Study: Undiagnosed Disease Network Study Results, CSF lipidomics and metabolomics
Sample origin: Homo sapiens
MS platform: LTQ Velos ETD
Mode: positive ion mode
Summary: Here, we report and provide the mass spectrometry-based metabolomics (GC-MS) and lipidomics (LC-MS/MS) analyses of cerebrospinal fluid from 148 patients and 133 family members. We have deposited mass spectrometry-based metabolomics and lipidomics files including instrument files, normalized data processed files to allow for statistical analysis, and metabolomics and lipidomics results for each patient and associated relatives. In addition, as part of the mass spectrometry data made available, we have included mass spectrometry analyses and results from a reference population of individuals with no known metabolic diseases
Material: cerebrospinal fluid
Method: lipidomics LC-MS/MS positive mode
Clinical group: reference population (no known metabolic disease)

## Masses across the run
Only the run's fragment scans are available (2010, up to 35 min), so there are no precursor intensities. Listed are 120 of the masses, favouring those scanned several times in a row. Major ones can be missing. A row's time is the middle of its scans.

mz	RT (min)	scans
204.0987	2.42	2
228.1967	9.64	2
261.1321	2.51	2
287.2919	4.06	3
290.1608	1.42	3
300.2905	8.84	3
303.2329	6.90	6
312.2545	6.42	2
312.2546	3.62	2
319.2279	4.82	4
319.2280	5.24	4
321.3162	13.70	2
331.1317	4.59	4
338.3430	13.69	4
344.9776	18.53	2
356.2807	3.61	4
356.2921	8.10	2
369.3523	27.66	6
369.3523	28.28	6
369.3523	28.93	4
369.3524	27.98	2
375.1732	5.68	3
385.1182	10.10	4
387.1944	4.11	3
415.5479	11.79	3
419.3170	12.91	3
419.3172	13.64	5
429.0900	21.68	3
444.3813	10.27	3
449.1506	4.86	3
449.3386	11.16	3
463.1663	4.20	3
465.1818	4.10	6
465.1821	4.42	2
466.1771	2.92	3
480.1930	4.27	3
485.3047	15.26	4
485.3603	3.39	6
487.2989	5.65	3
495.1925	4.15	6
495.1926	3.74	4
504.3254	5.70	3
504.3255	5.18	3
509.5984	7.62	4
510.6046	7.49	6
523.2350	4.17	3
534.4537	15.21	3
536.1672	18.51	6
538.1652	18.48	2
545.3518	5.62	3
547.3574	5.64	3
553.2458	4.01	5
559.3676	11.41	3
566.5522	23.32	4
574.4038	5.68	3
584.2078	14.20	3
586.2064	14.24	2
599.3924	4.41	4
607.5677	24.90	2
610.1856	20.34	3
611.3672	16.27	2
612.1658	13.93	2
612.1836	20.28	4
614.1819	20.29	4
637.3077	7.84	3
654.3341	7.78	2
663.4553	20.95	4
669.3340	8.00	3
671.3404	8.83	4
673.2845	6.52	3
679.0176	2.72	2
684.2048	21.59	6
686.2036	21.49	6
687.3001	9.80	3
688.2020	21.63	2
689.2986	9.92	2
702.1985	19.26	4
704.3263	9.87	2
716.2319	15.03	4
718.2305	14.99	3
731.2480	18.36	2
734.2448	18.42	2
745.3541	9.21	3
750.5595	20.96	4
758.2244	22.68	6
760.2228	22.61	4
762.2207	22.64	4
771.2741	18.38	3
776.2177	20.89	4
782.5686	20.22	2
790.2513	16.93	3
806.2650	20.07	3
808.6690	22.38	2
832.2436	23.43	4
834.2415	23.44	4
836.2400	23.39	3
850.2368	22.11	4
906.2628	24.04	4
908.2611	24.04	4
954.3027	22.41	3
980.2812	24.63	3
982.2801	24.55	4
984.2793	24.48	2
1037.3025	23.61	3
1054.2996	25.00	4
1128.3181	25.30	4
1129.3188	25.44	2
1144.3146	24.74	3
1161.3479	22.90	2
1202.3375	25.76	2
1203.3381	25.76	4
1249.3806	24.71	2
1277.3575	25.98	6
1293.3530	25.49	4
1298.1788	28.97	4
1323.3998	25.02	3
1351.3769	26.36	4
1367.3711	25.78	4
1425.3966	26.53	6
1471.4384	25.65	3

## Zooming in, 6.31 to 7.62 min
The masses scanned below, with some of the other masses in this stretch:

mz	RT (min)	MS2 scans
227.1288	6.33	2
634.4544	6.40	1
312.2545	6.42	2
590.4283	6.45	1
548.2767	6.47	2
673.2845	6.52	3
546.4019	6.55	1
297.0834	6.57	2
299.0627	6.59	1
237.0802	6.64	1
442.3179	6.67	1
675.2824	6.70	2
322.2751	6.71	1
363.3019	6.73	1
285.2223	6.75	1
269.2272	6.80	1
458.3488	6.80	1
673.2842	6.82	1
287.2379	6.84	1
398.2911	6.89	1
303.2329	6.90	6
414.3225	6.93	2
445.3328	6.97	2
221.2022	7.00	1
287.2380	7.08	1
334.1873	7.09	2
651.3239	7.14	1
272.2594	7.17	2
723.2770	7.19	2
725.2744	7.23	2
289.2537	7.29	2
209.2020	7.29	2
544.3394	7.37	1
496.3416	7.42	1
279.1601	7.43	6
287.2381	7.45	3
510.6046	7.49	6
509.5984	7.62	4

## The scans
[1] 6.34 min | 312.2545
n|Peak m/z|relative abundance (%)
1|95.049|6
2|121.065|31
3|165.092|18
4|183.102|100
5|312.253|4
[M+NH4]+ of C18H30O3; best candidate, uncertain: NP-40, CC(C)(C)CC(C)(C)c1ccc(OCCOCCO)cc1. Confidence 0.50.
Peaks: m/z 312.253 C18H34NO3+ (precursor); m/z 183.102 C10H15O3+; m/z 165.092 C10H13O2+; m/z 121.065 C8H9O+; m/z 95.049 C6H7O+
Candidates for C18H30O3 [M+NH4]+, with the chance of each: NP-40, CC(C)(C)CC(C)(C)c1ccc(OCCOCCO)cc1 0.50; none of these 0.50

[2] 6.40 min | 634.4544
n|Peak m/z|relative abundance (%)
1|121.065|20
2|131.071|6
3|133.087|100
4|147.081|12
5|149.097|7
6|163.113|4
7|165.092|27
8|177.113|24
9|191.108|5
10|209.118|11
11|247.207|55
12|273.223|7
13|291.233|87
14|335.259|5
[M+NH4]+ of C33H60O10; best candidate, uncertain: Nonoxynol-9, CCCCCCCCCc1ccc(OCCOCCOCCOCCOCCOCCOCCOCCOCCO)cc1. Confidence 0.52.
Peaks: m/z 335.259 C21H35O3+; m/z 291.233 C19H31O2+; m/z 273.223 C19H29O+; m/z 247.207 C17H27O+; m/z 209.118 C12H17O3+; m/z 191.108 C12H15O2+; m/z 177.113 C8H17O4+; m/z 165.092 C10H13O2+; m/z 163.113 C11H15O+; m/z 149.097 C10H13O+; m/z 147.081 C10H11O+; m/z 133.087 C6H13O3+; m/z 131.071 C6H11O3+; m/z 121.065 C8H9O+
Candidates for C33H60O10 [M+NH4]+, with the chance of each: Nonoxynol-9, CCCCCCCCCc1ccc(OCCOCCOCCOCCOCCOCCOCCOCCOCCO)cc1 0.52; CCC(C)CCC(CC)c1ccc(OCCOCCOCCOCCOCCOCCOCCOCCOCCO)cc1 0.07; CCC(C)CC(C)(CC)c1ccc(OCCOCCOCCOCCOCCOCCOCCOCCOCCO)cc1 0.06; CCCCCCC(C)(C)c1ccc(OCCOCCOCCOCCOCCOCCOCCOCCOCCO)cc1 0.05; none of these 0.30

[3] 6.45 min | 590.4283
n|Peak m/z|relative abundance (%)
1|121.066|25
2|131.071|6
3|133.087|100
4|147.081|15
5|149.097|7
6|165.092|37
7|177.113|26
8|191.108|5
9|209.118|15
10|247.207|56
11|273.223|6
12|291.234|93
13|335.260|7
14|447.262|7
[M+NH4]+ of C31H56O9; a weak lead is CCCCCCCCCc1ccc(OCCOCCOCCOCCOCCOCCOCCOCCO)cc1 or something close to it. Confidence 0.52.
Peaks: m/z 209.118 C12H17O3+; m/z 191.108 C12H15O2+; m/z 165.092 C10H13O2+; m/z 149.097 C10H13O+; m/z 147.081 C10H11O+; m/z 131.071 C6H11O3+; m/z 121.066 C8H9O+
Candidates for C31H56O9 [M+NH4]+, with the chance of each: CCCCCCCCCc1ccc(OCCOCCOCCOCCOCCOCCOCCOCCO)cc1 0.32; CCCCCCC(C)(C)c1ccc(OCCOCCOCCOCCOCCOCCOCCOCCO)cc1 0.06; CCC(C)CCC(CC)c1ccc(OCCOCCOCCOCCOCCOCCOCCOCCO)cc1 0.04; CCCCC(CCCC)c1ccc(OCCOCCOCCOCCOCCOCCOCCOCCO)cc1 0.04; CCCCCC(C)(CC)c1ccc(OCCOCCOCCOCCOCCOCCOCCOCCO)cc1 0.03; none of these 0.51

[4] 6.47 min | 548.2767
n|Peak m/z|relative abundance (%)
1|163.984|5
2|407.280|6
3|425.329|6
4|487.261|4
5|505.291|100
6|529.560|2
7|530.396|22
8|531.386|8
Composition C27H44NNaO7P+; not identified further. A better scan would help confirm this. Some main peaks are unassigned, so the spectrum may be mixed.

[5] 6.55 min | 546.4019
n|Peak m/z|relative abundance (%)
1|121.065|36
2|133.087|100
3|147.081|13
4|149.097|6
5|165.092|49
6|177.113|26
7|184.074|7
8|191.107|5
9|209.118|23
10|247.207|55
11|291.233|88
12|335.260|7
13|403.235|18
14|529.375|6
[M+NH4]+ of C29H52O8; a weak lead is CCCCCCCCCc1ccc(OCCOCCOCCOCCOCCOCCOCCO)cc1 or something close to it. Confidence 0.51.
Peaks: m/z 529.375 C29H53O8+; m/z 403.235 C20H35O8+; m/z 291.233 C19H31O2+; m/z 247.207 C17H27O+; m/z 209.118 C12H17O3+; m/z 191.107 C12H15O2+; m/z 165.092 C10H13O2+; m/z 149.097 C10H13O+; m/z 147.081 C10H11O+; m/z 121.065 C8H9O+
Candidates for C29H52O8 [M+NH4]+, with the chance of each: CCCCCCCCCc1ccc(OCCOCCOCCOCCOCCOCCOCCO)cc1 0.21; CCCCCCC(C)(C)c1ccc(OCCOCCOCCOCCOCCOCCOCCO)cc1 0.17; none of these 0.62

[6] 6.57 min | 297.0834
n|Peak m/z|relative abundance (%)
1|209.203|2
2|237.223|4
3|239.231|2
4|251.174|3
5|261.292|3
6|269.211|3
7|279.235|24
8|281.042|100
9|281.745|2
Reads as siloxane background ion. A better scan would help confirm this. Confidence 0.93.

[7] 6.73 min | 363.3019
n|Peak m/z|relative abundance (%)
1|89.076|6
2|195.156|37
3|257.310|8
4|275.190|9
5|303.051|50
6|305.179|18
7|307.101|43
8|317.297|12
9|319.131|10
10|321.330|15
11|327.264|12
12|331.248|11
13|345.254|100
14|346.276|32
Best ion formula, uncertain: C22H39N2O2+. A better scan would help confirm this.

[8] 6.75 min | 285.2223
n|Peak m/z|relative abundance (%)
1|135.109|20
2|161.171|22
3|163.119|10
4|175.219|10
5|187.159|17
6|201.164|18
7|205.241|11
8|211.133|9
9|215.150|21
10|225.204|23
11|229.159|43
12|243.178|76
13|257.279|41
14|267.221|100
Composition C20H29O+; not identified further. A better scan would help confirm this. Some main peaks are unassigned, so the spectrum may be mixed.

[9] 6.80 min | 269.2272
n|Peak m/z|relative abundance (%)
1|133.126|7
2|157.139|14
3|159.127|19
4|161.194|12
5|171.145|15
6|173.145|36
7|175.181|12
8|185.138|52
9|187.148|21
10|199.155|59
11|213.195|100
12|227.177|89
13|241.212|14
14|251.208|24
Best ion formula, uncertain: C20H29+. A better scan would help confirm this. Some main peaks are unassigned, so the spectrum may be mixed.

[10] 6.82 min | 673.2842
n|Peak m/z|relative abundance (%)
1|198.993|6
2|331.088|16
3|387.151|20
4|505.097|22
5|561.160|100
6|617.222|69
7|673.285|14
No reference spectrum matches. Ranked ion formulas (unconfirmed): C33H46NaO13+ 0.56; C35H45O13+ 0.17. If right, neutral C33H46O13, [M+Na]+. Under C33H46NaO13+: assigned ions: 617.222 C29H38NaO13+, 561.160 C25H30NaO13+, 505.097 C21H22NaO13+, 387.151 C14H27O12+, 331.088 C10H19O12+. Losses from the precursor: C4H8 to 617.222.

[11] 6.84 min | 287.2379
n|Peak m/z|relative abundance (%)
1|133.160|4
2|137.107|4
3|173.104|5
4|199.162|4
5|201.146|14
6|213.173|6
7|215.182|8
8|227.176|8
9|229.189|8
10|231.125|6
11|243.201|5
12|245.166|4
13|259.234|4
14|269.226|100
Likely formula C20H30O ([M+H]+, ion C20H31O+). Confidence 0.80.
Peaks: m/z 269.226 C20H29+

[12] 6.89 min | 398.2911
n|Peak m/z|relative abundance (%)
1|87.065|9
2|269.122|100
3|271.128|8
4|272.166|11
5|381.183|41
Best ion formula, uncertain: C22H40NO5+. Some main peaks are unassigned, so the spectrum may be mixed.

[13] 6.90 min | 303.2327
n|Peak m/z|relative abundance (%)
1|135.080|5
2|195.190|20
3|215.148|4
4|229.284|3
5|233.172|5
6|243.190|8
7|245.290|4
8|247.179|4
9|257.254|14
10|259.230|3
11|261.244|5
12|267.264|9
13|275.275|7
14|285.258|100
Composition C20H31O2+; not identified further. A better scan would help confirm this. Some main peaks are unassigned, so the spectrum may be mixed.

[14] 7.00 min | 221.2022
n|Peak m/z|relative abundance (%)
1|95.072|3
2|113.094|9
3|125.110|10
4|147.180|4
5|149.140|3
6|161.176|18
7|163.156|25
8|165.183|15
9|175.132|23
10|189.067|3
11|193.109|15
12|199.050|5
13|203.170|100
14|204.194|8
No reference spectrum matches. No confident formula.

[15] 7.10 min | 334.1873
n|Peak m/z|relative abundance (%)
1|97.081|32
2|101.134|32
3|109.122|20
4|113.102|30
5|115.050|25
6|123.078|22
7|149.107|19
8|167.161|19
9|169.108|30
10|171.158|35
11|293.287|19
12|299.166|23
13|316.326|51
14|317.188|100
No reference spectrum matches. No confident formula. Fragments with one fitting formula: 169.108 C7H13N4O+, 149.107 C9H13N2+, 115.050 C4H7N2O2+.

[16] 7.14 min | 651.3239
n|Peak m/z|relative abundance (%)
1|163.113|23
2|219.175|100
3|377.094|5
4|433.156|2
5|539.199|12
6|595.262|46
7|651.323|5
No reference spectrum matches. Ranked ion formulas (unconfirmed): C30H51O15+ 0.87. If right, neutral C30H50O15, [M+H]+. Under C30H51O15+: fragment formulas: 595.262 C26H43O15+, 539.199 C22H35O15+, 377.094 C11H21O14+, 219.175 C15H23O+, 163.113 C11H15O+. Losses from the precursor: C4H8 to 595.262.

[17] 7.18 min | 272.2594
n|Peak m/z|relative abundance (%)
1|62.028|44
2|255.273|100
Best ion formula, uncertain: C16H34NO2+. A better scan would help confirm this. Some main peaks are unassigned, so the spectrum may be mixed.

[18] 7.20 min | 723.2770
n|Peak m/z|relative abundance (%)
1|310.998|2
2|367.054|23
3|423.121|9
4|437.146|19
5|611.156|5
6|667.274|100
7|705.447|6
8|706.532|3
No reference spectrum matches. Ranked ion formulas (unconfirmed): C37H48KO12+ 0.13.

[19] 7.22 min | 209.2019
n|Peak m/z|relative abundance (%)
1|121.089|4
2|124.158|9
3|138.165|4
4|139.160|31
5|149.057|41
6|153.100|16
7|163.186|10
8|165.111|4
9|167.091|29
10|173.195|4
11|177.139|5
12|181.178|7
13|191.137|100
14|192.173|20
Best ion formula, uncertain: C13H25N2+. This spectrum alone may not be enough to confirm it.

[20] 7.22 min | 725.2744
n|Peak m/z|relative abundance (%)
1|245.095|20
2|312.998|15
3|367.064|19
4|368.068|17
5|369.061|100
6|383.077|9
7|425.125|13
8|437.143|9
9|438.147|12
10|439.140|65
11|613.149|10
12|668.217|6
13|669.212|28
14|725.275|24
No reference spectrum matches. Ranked ion formulas (unconfirmed): C28H45N4O18+ 0.08. Losses from the precursor: C4H8 to 669.212.

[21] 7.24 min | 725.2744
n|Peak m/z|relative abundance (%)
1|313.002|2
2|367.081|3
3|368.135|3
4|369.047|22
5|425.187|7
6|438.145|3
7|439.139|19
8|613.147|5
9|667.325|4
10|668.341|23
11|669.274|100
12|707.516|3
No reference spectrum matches. Ranked ion formulas (unconfirmed): C28H45N4O18+ 0.28.

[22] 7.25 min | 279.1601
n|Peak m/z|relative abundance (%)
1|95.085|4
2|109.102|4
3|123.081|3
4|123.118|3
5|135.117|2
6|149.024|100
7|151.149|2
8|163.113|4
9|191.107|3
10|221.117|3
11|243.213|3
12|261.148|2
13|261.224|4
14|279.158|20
[M+H]+ of C16H22O4; a weak lead is Dibutyl phthalate, CCCCOC(=O)c1ccccc1C(=O)OCCCC or something close to it. Confidence 0.50.
Peaks: m/z 279.158 C16H23O4+ (precursor); m/z 149.024 C8H5O3+

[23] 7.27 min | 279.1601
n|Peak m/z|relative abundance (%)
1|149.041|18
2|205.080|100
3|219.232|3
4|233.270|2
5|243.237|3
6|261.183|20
Composition C16H23O4+; not identified further. A better scan would help confirm this. Some main peaks are unassigned, so the spectrum may be mixed.

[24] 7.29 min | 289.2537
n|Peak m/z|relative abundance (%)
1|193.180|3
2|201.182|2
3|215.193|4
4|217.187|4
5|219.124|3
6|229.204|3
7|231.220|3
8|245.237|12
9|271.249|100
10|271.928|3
Composition C20H33O+; not identified further. A better scan would help confirm this. Some main peaks are unassigned, so the spectrum may be mixed.

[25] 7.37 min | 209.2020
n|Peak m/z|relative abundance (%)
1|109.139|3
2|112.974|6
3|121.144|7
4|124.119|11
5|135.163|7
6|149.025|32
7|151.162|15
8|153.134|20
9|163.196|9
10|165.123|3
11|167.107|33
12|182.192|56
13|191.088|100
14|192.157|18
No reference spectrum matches. No confident formula. Losses from the precursor: HCN to 182.192.

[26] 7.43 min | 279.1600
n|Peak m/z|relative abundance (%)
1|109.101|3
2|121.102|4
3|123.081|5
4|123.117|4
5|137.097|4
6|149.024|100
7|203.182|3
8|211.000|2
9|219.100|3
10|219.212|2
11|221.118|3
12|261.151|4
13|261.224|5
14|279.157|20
Likely formula C16H22O4 ([M+H]+, ion C16H23O4+). Confidence 0.96.
Peaks: m/z 279.157 C16H23O4+ (precursor); m/z 149.024 C8H5O3+; m/z 123.081 C8H11O+; m/z 121.102 C9H13+

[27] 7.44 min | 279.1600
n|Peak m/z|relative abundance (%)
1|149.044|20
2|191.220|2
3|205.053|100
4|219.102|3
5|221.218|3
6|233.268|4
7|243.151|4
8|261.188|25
Composition C16H23O4+; not identified further. A better scan would help confirm this. Some main peaks are unassigned, so the spectrum may be mixed.

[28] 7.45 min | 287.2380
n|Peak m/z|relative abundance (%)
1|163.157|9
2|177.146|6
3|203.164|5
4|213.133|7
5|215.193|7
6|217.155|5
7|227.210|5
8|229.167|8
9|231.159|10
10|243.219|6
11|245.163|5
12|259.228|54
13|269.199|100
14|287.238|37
Best ion formula, uncertain: C20H31O+. A better scan would help confirm this. Some main peaks are unassigned, so the spectrum may be mixed.

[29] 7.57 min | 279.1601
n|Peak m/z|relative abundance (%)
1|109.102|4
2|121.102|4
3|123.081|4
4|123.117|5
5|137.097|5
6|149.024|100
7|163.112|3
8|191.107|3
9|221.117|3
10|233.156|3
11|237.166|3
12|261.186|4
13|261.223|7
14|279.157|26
Likely formula C16H22O4 ([M+H]+, ion C16H23O4+). Confidence 0.94.
Peaks: m/z 279.157 C16H23O4+ (precursor); m/z 149.024 C8H5O3+; m/z 137.097 C9H13O+; m/z 123.117 C9H15+; m/z 123.081 C8H11O+; m/z 109.102 C8H13+

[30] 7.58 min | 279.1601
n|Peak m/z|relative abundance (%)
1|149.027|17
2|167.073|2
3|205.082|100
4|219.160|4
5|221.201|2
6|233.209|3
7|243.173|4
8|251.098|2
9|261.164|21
Likely formula C16H22O4 ([M+H]+, ion C16H23O4+). Some main peaks are unassigned, so the spectrum may be mixed.

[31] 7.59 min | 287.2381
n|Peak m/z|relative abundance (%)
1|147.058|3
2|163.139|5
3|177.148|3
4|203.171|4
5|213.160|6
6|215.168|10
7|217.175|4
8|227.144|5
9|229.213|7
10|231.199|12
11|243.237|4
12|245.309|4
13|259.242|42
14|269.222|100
Best ion formula, uncertain: C20H31O+. Some main peaks are unassigned, so the spectrum may be mixed.

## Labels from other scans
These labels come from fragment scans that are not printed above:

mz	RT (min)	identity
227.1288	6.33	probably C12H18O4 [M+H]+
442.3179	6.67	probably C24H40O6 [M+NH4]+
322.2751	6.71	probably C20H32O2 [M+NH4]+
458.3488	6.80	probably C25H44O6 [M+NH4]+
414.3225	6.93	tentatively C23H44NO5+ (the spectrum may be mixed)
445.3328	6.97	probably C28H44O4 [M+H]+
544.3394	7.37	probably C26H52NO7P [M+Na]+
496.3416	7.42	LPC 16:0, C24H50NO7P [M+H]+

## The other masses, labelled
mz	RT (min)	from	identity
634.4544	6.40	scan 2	tentatively Nonoxynol-9, C33H60O10 [M+NH4]+, usually a lab contaminant
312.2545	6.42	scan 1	tentatively NP-40, C18H30O3 [M+NH4]+, usually a lab contaminant
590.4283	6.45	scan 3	tentatively CCCCCCCCCc1ccc(OCCOCCOCCOCCOCCOCCOCCOCCO)cc1 or an isomer, C31H56O9 [M+NH4]+, usually a lab contaminant
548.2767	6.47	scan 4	probably C27H44NNaO7P+ (the spectrum may be mixed)
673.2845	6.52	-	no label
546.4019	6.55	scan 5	tentatively CCCCCCCCCc1ccc(OCCOCCOCCOCCOCCOCCOCCO)cc1 or an isomer, C29H52O8 [M+NH4]+, usually a lab contaminant
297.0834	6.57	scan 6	probably a siloxane background ion
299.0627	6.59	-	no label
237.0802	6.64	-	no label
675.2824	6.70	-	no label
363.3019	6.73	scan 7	tentatively C22H39N2O2+
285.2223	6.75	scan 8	probably C20H29O+ (the spectrum may be mixed)
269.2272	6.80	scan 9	tentatively C20H29+ (the spectrum may be mixed)
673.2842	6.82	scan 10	no label
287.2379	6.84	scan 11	probably C20H30O [M+H]+
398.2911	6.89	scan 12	tentatively C22H40NO5+ (the spectrum may be mixed)
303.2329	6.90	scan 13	probably C20H31O2+ (the spectrum may be mixed)
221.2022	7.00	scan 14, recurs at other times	no label (perhaps background, or a peak's tail)
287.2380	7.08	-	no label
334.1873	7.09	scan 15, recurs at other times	no label (perhaps background, or a peak's tail)
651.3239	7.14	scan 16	no label
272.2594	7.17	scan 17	tentatively C16H34NO2+ (the spectrum may be mixed)
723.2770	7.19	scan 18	no label
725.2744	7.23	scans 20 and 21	no label
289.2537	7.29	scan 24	probably C20H33O+ (the spectrum may be mixed)
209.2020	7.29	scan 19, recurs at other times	tentatively C13H25N2+ (perhaps background, or a peak's tail)
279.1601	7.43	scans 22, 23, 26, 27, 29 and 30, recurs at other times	tentatively Dibutyl phthalate or an isomer, C16H22O4 [M+H]+, usually a lab contaminant (perhaps background, or a peak's tail)
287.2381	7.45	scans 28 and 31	tentatively C20H31O+ (the spectrum may be mixed)
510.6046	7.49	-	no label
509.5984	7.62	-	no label